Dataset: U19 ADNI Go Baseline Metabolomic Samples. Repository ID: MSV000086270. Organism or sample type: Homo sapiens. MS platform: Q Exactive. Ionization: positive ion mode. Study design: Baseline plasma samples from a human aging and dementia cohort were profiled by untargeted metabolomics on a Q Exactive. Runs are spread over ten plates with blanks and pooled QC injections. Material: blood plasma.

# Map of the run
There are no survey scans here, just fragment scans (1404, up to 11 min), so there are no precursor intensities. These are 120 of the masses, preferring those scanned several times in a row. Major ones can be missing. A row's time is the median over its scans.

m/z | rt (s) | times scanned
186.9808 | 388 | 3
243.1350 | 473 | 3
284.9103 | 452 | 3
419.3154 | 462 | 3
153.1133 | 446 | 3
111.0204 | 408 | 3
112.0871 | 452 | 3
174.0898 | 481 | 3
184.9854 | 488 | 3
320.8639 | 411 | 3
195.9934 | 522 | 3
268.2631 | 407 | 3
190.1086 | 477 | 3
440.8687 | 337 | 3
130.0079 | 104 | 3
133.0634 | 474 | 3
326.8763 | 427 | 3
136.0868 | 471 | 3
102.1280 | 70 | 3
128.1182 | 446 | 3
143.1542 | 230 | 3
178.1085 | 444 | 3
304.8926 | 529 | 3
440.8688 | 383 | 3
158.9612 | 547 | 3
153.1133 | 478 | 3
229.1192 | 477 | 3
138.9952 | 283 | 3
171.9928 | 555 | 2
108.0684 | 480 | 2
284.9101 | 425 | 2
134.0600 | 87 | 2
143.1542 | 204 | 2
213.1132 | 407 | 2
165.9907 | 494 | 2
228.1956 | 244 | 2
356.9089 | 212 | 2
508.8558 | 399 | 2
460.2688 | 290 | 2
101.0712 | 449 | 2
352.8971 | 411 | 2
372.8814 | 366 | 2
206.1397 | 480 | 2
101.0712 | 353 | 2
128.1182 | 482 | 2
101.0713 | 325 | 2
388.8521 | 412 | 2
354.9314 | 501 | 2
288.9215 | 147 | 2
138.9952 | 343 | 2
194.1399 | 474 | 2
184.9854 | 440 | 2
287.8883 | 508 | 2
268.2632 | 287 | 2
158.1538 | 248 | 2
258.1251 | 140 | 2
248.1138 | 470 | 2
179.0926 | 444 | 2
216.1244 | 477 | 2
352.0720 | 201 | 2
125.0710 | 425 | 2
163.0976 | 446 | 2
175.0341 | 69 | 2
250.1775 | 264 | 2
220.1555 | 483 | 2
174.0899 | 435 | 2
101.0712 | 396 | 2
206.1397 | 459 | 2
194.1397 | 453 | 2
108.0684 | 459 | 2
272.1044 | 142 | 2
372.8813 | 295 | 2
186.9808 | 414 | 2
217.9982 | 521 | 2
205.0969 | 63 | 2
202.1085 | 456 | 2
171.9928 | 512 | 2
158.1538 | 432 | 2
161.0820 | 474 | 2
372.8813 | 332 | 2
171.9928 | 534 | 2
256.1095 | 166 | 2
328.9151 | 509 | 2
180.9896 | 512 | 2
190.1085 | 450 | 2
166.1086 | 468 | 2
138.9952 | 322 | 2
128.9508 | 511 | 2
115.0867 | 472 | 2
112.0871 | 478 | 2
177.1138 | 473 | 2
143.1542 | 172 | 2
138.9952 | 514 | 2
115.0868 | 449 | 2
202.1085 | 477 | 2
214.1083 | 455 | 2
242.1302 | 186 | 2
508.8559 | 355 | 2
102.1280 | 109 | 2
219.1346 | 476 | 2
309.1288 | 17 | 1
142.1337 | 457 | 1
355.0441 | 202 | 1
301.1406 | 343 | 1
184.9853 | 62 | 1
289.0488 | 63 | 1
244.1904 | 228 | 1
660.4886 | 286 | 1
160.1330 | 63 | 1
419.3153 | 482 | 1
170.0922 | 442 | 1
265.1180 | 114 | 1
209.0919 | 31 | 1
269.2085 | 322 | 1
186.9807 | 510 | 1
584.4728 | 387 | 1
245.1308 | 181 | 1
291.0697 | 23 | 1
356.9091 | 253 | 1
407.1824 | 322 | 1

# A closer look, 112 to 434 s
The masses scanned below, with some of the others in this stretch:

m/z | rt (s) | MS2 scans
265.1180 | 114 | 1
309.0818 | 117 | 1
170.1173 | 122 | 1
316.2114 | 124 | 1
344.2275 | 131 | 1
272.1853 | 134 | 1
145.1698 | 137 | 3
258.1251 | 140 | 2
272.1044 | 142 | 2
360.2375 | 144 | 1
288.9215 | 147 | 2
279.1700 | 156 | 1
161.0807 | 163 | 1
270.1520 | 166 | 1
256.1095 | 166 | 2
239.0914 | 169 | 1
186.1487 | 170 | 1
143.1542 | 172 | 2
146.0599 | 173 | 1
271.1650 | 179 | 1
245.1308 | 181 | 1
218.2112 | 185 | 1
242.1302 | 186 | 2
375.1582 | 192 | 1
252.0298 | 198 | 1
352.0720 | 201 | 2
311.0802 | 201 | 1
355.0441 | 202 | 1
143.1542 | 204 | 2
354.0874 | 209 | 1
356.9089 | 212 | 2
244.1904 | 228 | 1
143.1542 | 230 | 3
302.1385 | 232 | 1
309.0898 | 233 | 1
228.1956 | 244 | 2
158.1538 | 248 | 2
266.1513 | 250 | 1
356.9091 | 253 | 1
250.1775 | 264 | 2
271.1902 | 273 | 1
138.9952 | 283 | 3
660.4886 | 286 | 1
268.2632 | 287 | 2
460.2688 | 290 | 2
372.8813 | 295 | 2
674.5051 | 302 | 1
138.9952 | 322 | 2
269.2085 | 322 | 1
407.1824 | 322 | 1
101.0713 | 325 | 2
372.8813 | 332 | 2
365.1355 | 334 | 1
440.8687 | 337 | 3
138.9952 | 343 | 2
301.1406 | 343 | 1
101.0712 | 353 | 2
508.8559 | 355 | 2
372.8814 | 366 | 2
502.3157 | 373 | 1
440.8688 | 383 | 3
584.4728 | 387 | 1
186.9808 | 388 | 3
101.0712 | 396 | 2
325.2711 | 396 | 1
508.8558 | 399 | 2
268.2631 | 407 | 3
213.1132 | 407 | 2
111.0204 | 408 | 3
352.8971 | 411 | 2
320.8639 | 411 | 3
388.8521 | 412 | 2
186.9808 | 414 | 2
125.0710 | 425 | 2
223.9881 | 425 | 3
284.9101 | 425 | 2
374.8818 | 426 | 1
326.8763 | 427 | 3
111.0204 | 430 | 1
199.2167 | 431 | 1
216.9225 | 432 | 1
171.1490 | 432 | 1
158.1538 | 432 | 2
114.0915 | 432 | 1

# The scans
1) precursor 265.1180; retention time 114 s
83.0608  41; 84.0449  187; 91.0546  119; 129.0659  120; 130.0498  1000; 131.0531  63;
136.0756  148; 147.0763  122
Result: C13H16N2O4, seen as [M+H]+. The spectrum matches Phenylacetylglutamine, NC(=O)CCC(NC(=O)Cc1ccccc1)C(=O)O (MSI level 2). Isomers are not excluded.
Peak assignments: m/z 83.0608 C4H7N2+; m/z 84.0449 C4H6NO+; m/z 91.0546 C7H7+ benzyl/tropylium; m/z 129.0659 C5H9N2O2+; m/z 130.0498 C5H8NO3+; m/z 136.0756 C8H10NO+; m/z 147.0763 C5H11N2O3+

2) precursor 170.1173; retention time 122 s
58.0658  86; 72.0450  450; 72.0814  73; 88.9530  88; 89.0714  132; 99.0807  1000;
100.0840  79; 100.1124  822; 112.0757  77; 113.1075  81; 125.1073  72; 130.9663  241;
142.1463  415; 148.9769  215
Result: Likely formula C9H15NO2 ([M+H]+, ion C9H16NO2+).
Chance of each structure for C9H15NO2 [M+H]+: Diacetone acrylamide, C=CC(=O)NC(C)(C)CC(C)=O (24%); N-prop-2-enoylhexanamide, C=CC(=O)NC(=O)CCCCC (5%); not listed (71%)
Peak assignments: m/z 58.0658 C3H8N+; m/z 72.0450 C3H6NO+; m/z 72.0814 C4H10N+; m/z 99.0807 C6H11O+; m/z 100.1124 C6H14N+; m/z 112.0757 C6H10NO+

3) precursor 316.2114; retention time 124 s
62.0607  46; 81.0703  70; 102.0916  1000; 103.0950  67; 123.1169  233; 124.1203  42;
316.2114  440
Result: Likely formula C16H29NO5 ([M+H]+, ion C16H30NO5+). Likely class: Fatty Acyls.
Chance of each structure for C16H29NO5 [M+H]+: COC(=O)CCC(=O)OCCN1C(C)(C)CC(O)CC1(C)C (11%); CC1(C)CC(OC(=O)CCCC(=O)O)CC(C)(C)N1CCO (in silico) (3%); COC(=O)CCC(=O)OC1CC(C)(C)N(CCO)C(C)(C)C1 (in silico) (3%); not listed (83%)
Peak assignments: m/z 62.0607 C2H8NO+; m/z 81.0703 C6H9+; m/z 102.0916 C5H12NO+; m/z 123.1169 C9H15+; m/z 316.2114 C16H30NO5+ precursor

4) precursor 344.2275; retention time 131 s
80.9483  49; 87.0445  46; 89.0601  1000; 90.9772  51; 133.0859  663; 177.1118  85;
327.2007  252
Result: [M+NH4]+ of C14H30O8: heptaethylene glycol, OCCOCCOCCOCCOCCOCCOCCO.
Chance of each structure for C14H30O8 [M+NH4]+: heptaethylene glycol, OCCOCCOCCOCCOCCOCCOCCO (96%); not listed (4%)
Peak assignments: m/z 87.0445 C4H7O2+; m/z 89.0601 C4H9O2+; m/z 133.0859 C6H13O3+; m/z 177.1118 C8H17O4+; m/z 327.2007 C14H31O8+

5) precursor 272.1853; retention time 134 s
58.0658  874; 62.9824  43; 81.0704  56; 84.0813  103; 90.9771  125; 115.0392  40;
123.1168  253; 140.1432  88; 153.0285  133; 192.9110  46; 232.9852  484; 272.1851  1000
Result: Likely formula C14H25NO4 ([M+H]+, ion C14H26NO4+).
Chance of each structure for C14H25NO4 [M+H]+: CC1(C)CC(OC(=O)CCCC(=O)O)CC(C)(C)N1 (40%); COC(=O)CCC(=O)OC1CC(C)(C)NC(C)(C)C1 (32%); CC(CC(=O)OC1CC(C)(C)NC(C)(C)C1)C(=O)O (8%); not listed (20%)
Peak assignments: m/z 58.0658 C3H8N+; m/z 81.0704 C6H9+; m/z 84.0813 C5H10N+; m/z 115.0392 C5H7O3+; m/z 123.1168 C9H15+; m/z 140.1432 C9H18N+; m/z 272.1851 C14H26NO4+ precursor

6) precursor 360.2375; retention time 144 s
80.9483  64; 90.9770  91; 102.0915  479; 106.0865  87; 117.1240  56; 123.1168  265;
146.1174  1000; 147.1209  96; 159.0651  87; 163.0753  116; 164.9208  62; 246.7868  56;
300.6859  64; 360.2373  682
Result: Likely formula C18H33NO6 ([M+H]+, ion C18H34NO6+).
Chance of each structure for C18H33NO6 [M+H]+: COC(=O)CCC(=O)OC1CC(C)(C)N(OCC(C)(C)O)C(C)(C)C1 (4%); CC(C)(O)CON1C(C)(C)CC(OC(=O)CCCC(=O)O)CC1(C)C (3%); CC1(C)CC(O)CC(C)(C)N1CCOCCOC(=O)CCCC(=O)O (in silico) (3%); not listed (90%)
Peak assignments: m/z 102.0915 C5H12NO+; m/z 106.0865 C4H12NO2+; m/z 123.1168 C9H15+; m/z 146.1174 C7H16NO2+; m/z 159.0651 C7H11O4+; m/z 163.0753 C10H11O2+; m/z 360.2373 C18H34NO6+ precursor

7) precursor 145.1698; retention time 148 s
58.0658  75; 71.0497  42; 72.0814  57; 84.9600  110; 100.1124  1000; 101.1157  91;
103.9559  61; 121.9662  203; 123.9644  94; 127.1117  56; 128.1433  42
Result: Likely formula C8H20N2 ([M+H]+, ion C8H21N2+). Likely class: Organonitrogen compounds.
Chance of each structure for C8H20N2 [M+H]+: N,N'-diethylbutane-1,4-diamine, CCNCCCCNCC (28%); not listed (72%)
Peak assignments: m/z 58.0658 C3H8N+; m/z 72.0814 C4H10N+; m/z 100.1124 C6H14N+; m/z 128.1433 C8H18N+

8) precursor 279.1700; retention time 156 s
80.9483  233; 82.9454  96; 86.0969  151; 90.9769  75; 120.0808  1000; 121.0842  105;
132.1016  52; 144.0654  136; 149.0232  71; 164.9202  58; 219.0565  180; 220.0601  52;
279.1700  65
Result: Likely formula C15H22N2O3 ([M+H]+, ion C15H23N2O3+). Likely class: Carboxylic acids and derivatives.
Peak assignments: m/z 86.0969 C5H12N+; m/z 120.0808 C8H10N+; m/z 132.1016 C6H14NO2+; m/z 144.0654 C6H10NO3+; m/z 149.0232 C8H5O3+; m/z 279.1700 C15H23N2O3+ precursor

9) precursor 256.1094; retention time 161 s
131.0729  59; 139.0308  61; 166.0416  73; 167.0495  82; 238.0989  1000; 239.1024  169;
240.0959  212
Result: Formula C13H18ClNO2, ion [M+H]+. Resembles Radafaxine (CC1NC(C)(C)COC1(O)c1cccc(Cl)c1) but not peak for peak; possibly an isomer. Alternative with the same formula: hydroxybupropion (CC(NC(C)(C)CO)C(=O)c1cccc(Cl)c1).
Peak assignments: m/z 139.0308 C8H8Cl+; m/z 166.0416 C9H9ClN+; m/z 238.0989 C13H17ClNO+

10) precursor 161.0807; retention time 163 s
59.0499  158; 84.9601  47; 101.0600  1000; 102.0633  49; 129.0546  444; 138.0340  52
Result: Likely formula C7H12O4 ([M+H]+, ion C7H13O4+).
Chance of each structure for C7H12O4 [M+H]+: Dimethyl glutarate, COC(=O)CCCC(=O)OC (37%); Methyl hexanedioate, COC(=O)CCCCC(=O)O (4%); dimethyl 2-methylbutanedioate, COC(=O)CC(C)C(=O)OC (3%); not listed (56%)
Peak assignments: m/z 59.0499 C3H7O+; m/z 101.0600 C5H9O2+; m/z 129.0546 C6H9O3+

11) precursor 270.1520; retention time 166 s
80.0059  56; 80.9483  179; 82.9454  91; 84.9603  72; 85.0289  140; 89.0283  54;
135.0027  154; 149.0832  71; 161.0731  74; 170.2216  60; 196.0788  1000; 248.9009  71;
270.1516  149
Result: Likely formula C14H23NO2S ([M+H]+, ion C14H24NO2S+). This scan alone may not settle the call.
Chance of each structure for C14H23NO2S [M+H]+: CSc1cc(C(O)C(C)NC(C)(C)C)ccc1O (in silico) (12%); not listed (88%)
Peak assignments: m/z 85.0289 C4H5O2+; m/z 196.0788 C10H14NOS+; m/z 270.1516 C14H24NO2S+ precursor

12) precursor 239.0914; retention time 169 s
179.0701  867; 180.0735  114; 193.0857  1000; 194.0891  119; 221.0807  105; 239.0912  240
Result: Likely formula C12H14O5 ([M+H]+, ion C12H15O5+).
Chance of each structure for C12H14O5 [M+H]+: 3-carboxy-4-methyl-5-propylene-2-furanpropanoic acid, CC=Cc1oc(CCC(=O)O)c(C(=O)O)c1C (40%); 3,4-dimethyl-5-carboxyethyl-2-furanacrylic acid, Cc1c(C=CC(=O)O)oc(CCC(=O)O)c1C (5%); not listed (55%)
Peak assignments: m/z 179.0701 C10H11O3+; m/z 193.0857 C11H13O3+; m/z 221.0807 C12H13O4+; m/z 239.0912 C12H15O5+ precursor

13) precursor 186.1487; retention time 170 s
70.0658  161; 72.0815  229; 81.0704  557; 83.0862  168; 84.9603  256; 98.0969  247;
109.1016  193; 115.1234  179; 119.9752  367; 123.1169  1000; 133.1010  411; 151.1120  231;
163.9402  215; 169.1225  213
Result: Composition C10H20NO2+; not identified further.
Peak assignments: m/z 81.0704 C6H9+; m/z 83.0862 C6H11+; m/z 109.1016 C8H13+; m/z 123.1169 C9H15+; m/z 133.1010 C10H13+; m/z 151.1120 C10H15O+; m/z 169.1225 C10H17O2+

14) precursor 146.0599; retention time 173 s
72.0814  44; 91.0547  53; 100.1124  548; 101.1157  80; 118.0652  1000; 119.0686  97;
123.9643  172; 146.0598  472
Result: Composition C9H8NO+; not identified further.
Peak assignments: m/z 91.0547 C7H7+; m/z 118.0652 C8H8N+; m/z 146.0598 C9H8NO+ precursor

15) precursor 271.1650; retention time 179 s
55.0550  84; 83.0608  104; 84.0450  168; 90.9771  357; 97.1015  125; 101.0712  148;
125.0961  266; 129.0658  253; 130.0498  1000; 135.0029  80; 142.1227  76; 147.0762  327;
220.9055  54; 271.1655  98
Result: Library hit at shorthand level: FA 8:1 amide of glutamine | C13H22N2O4 | [M+H]+. The chain is known only by its carbons and double bonds.
Peak assignments: m/z 55.0550 C4H7+; m/z 83.0608 C4H7N2+; m/z 84.0450 C4H6NO+; m/z 97.1015 C7H13+; m/z 101.0712 C4H9N2O+; m/z 125.0961 C8H13O+; m/z 129.0658 C5H9N2O2+; m/z 130.0498 C5H8NO3+; m/z 142.1227 C8H16NO+; m/z 147.0762 C5H11N2O3+; m/z 271.1655 C13H23N2O4+ precursor

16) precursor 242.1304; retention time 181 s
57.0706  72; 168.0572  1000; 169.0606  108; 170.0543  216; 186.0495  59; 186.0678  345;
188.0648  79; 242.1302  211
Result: [M+H]+ of C13H20ClNO: threo-Dihydrobupropion, CC(NC(C)(C)C)C(O)c1cccc(Cl)c1.
Chance of each structure for C13H20ClNO [M+H]+: threo-Dihydrobupropion, CC(NC(C)(C)C)C(O)c1cccc(Cl)c1 (96%); not listed (4%)
Peak assignments: m/z 57.0706 C4H9+; m/z 168.0572 C9H11ClN+; m/z 186.0678 C9H13ClNO+; m/z 242.1302 C13H21ClNO+ precursor

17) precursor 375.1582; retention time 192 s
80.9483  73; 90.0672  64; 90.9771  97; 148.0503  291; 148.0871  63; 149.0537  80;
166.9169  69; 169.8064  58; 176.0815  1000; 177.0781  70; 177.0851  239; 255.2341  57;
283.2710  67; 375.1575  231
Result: Fragments with one fitting formula: 148.0871 C8H10N3+, 148.0503 C7H6N3O+.

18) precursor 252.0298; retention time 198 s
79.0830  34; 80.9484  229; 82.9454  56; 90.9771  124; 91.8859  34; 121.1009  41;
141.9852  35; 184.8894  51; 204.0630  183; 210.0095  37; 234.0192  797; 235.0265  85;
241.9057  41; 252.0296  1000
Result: Neutral losses: H2O to 234.0192.

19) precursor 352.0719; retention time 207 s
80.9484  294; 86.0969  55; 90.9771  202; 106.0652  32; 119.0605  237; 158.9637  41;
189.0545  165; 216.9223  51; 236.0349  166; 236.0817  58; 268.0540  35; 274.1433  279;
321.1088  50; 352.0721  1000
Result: Likely inorganic or metal-containing ion. This scan alone may not settle the call.

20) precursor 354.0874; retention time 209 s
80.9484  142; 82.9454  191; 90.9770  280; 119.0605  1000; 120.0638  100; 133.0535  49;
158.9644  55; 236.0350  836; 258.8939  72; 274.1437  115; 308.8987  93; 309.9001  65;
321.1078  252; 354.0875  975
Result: Tentatively Cc1c(OCC(F)(F)F)ccnc1CSc1nc2ccccc2[nH]1 (C16H14F3N3OS, [M+H]+). Likely class: Benzimidazoles.
Chance of each structure for C16H14F3N3OS [M+H]+: Cc1c(OCC(F)(F)F)ccnc1CSc1nc2ccccc2[nH]1 (60%); not listed (40%)
Peak assignments: m/z 119.0605 C7H7N2+; m/z 321.1078 C16H14F3N3O+•; m/z 354.0875 C16H15F3N3OS+ precursor

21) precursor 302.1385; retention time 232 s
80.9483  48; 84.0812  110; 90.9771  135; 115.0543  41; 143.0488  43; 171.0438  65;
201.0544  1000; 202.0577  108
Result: Composition C17H20NO4+; not identified further. This scan alone may not settle the call.
Peak assignments: m/z 84.0812 C5H10N+; m/z 115.0543 C9H7+; m/z 143.0488 C10H7O+; m/z 171.0438 C11H7O2+; m/z 201.0544 C12H9O3+

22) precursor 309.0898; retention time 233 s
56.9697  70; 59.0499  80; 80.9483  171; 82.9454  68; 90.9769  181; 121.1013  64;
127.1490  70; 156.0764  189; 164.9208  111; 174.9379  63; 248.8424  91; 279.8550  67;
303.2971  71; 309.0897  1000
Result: Best ion formula, uncertain: C17H14ClN4+. This scan alone may not settle the call.

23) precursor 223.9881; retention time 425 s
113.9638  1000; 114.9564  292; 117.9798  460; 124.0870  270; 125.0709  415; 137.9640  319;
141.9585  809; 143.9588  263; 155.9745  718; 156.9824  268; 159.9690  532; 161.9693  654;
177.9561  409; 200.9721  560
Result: Likely inorganic or metal-containing ion.

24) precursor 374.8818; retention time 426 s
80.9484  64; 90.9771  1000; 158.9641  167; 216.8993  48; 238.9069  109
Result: Likely inorganic or metal-containing ion.

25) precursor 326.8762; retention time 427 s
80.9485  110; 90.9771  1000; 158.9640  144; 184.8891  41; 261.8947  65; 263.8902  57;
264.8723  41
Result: Likely inorganic or metal-containing ion.

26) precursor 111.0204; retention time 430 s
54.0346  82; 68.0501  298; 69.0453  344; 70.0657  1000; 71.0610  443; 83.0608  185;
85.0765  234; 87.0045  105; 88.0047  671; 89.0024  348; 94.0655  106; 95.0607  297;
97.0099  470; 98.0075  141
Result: Not annotated.

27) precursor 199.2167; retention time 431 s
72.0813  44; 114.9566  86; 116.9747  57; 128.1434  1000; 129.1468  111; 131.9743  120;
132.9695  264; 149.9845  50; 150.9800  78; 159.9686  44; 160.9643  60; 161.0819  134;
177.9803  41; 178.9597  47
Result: Best ion formula, uncertain: C12H27N2+.
Peak assignments: m/z 72.0813 C4H10N+; m/z 128.1434 C8H18N+

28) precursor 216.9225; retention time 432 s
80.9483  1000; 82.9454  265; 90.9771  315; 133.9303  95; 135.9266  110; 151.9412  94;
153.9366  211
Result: Likely salt cluster ion: C2O2ClF3Na3+.

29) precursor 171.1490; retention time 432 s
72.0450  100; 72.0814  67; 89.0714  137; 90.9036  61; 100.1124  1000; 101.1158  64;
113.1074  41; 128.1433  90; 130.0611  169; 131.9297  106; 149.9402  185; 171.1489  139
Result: Likely formula C9H18N2O ([M+H]+, ion C9H19N2O+).
Chance of each structure for C9H18N2O [M+H]+: 2-amino-N-cyclohexylpropanamide, CC(N)C(=O)NC1CCCCC1 (21%); not listed (79%)
Peak assignments: m/z 72.0450 C3H6NO+; m/z 72.0814 C4H10N+; m/z 89.0714 C3H9N2O+; m/z 100.1124 C6H14N+; m/z 113.1074 C6H13N2+; m/z 128.1433 C8H18N+; m/z 171.1489 C9H19N2O+ precursor

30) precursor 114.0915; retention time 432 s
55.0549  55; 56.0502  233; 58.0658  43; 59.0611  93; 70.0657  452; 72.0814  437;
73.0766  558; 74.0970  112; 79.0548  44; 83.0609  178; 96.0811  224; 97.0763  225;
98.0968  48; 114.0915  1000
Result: Likely formula C6H11NO ([M+H]+, ion C6H12NO+).
Peak assignments: m/z 55.0549 C4H7+; m/z 56.0502 C3H6N+; m/z 58.0658 C3H8N+; m/z 70.0657 C4H8N+; m/z 72.0814 C4H10N+; m/z 79.0548 C6H7+; m/z 96.0811 C6H10N+; m/z 114.0915 C6H12NO+ precursor

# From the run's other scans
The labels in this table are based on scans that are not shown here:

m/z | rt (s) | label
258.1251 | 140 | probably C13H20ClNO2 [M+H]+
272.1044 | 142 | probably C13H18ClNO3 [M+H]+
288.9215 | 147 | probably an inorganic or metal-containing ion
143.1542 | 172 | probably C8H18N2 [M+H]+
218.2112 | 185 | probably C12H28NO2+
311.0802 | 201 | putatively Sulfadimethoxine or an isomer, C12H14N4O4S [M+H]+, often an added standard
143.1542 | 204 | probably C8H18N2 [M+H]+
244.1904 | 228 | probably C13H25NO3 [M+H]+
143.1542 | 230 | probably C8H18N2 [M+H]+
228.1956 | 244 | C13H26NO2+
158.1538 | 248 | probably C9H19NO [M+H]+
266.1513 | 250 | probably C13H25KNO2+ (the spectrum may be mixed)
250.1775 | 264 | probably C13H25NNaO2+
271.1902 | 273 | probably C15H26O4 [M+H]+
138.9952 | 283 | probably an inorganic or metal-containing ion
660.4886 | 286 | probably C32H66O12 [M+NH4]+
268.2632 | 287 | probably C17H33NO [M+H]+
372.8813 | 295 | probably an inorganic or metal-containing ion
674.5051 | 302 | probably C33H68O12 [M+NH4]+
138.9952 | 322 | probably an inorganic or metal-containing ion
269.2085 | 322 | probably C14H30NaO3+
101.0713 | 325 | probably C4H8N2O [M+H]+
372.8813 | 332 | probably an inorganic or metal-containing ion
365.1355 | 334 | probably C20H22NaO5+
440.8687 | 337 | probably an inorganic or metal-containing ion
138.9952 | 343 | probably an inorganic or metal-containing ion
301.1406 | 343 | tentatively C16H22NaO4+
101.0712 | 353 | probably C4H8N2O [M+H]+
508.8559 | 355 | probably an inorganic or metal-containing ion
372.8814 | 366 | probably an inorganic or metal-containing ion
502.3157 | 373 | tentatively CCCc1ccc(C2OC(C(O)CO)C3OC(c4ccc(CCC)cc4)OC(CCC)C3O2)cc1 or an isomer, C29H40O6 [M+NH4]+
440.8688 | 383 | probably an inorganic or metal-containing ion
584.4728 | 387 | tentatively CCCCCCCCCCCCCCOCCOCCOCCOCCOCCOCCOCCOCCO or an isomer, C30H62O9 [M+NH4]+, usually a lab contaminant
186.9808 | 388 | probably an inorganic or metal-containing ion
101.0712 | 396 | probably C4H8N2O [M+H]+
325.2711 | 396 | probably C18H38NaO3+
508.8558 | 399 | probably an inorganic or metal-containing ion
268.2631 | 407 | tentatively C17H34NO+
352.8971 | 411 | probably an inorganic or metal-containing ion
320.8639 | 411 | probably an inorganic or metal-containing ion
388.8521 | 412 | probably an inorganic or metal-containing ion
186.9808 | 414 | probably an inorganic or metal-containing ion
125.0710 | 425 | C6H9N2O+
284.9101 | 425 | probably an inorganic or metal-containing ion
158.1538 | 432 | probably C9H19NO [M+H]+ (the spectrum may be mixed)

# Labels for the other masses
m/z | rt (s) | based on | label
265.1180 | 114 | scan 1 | putatively Phenylacetylglutamine, C13H16N2O4 [M+H]+
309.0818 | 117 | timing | probably [M+2Na-H]+ of the molecule that gives 265.1180 (putatively Phenylacetylglutamine)
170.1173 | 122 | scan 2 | probably C9H15NO2 [M+H]+
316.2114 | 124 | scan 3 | probably C16H29NO5 [M+H]+
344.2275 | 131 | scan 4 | heptaethylene glycol, C14H30O8 [M+NH4]+, usually a lab contaminant
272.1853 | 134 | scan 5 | probably C14H25NO4 [M+H]+
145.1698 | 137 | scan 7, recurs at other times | probably C8H20N2 [M+H]+ (perhaps background, or a peak's tail)
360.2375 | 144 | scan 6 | probably C18H33NO6 [M+H]+
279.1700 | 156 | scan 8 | probably C15H22N2O3 [M+H]+
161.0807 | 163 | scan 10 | probably C7H12O4 [M+H]+
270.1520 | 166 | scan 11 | probably C14H23NO2S [M+H]+
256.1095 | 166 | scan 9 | tentatively Radafaxine or an isomer, C13H18ClNO2 [M+H]+
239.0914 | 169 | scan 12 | probably C12H14O5 [M+H]+
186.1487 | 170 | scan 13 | C10H20NO2+
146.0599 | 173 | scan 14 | C9H8NO+
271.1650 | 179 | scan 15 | putatively FA 8:1 amide of glutamine, C13H22N2O4 [M+H]+
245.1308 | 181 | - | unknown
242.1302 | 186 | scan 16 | threo-Dihydrobupropion, C13H20ClNO [M+H]+
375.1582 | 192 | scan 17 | unknown
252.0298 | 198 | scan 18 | unknown
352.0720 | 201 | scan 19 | probably an inorganic or metal-containing ion
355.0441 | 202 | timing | probably [M+2Na-H]+ of the molecule that gives 311.0802 (putatively Sulfadimethoxine or an isomer), often an added standard
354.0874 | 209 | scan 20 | tentatively Cc1c(OCC(F)(F)F)ccnc1CSc1nc2ccccc2[nH]1, C16H14F3N3OS [M+H]+
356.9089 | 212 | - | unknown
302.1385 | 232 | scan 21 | probably C17H20NO4+
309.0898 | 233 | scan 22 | tentatively C17H14ClN4+
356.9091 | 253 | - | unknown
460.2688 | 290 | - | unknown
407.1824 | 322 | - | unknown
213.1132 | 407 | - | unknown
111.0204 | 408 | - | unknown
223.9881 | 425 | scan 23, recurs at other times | probably an inorganic or metal-containing ion (perhaps background, or a peak's tail)
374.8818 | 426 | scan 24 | probably an inorganic or metal-containing ion
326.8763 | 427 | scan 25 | probably an inorganic or metal-containing ion
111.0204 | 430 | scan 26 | unknown
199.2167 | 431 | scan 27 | tentatively C12H27N2+
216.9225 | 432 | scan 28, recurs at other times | probably a salt cluster ion (perhaps background, or a peak's tail)
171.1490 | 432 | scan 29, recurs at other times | probably C9H18N2O [M+H]+ (perhaps background, or a peak's tail)
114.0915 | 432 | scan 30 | probably C6H11NO [M+H]+

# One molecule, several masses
- At 114 s, 2 masses probably come from one molecule, putatively Phenylacetylglutamine (C13H16N2O4): 265.1180 [M+H]+ and 309.0818 [M+2Na-H]+.
- At 201 s, 2 masses probably come from one molecule, putatively Sulfadimethoxine or an isomer (C12H14N4O4S), often an added standard: 311.0802 [M+H]+ and 355.0441 [M+2Na-H]+.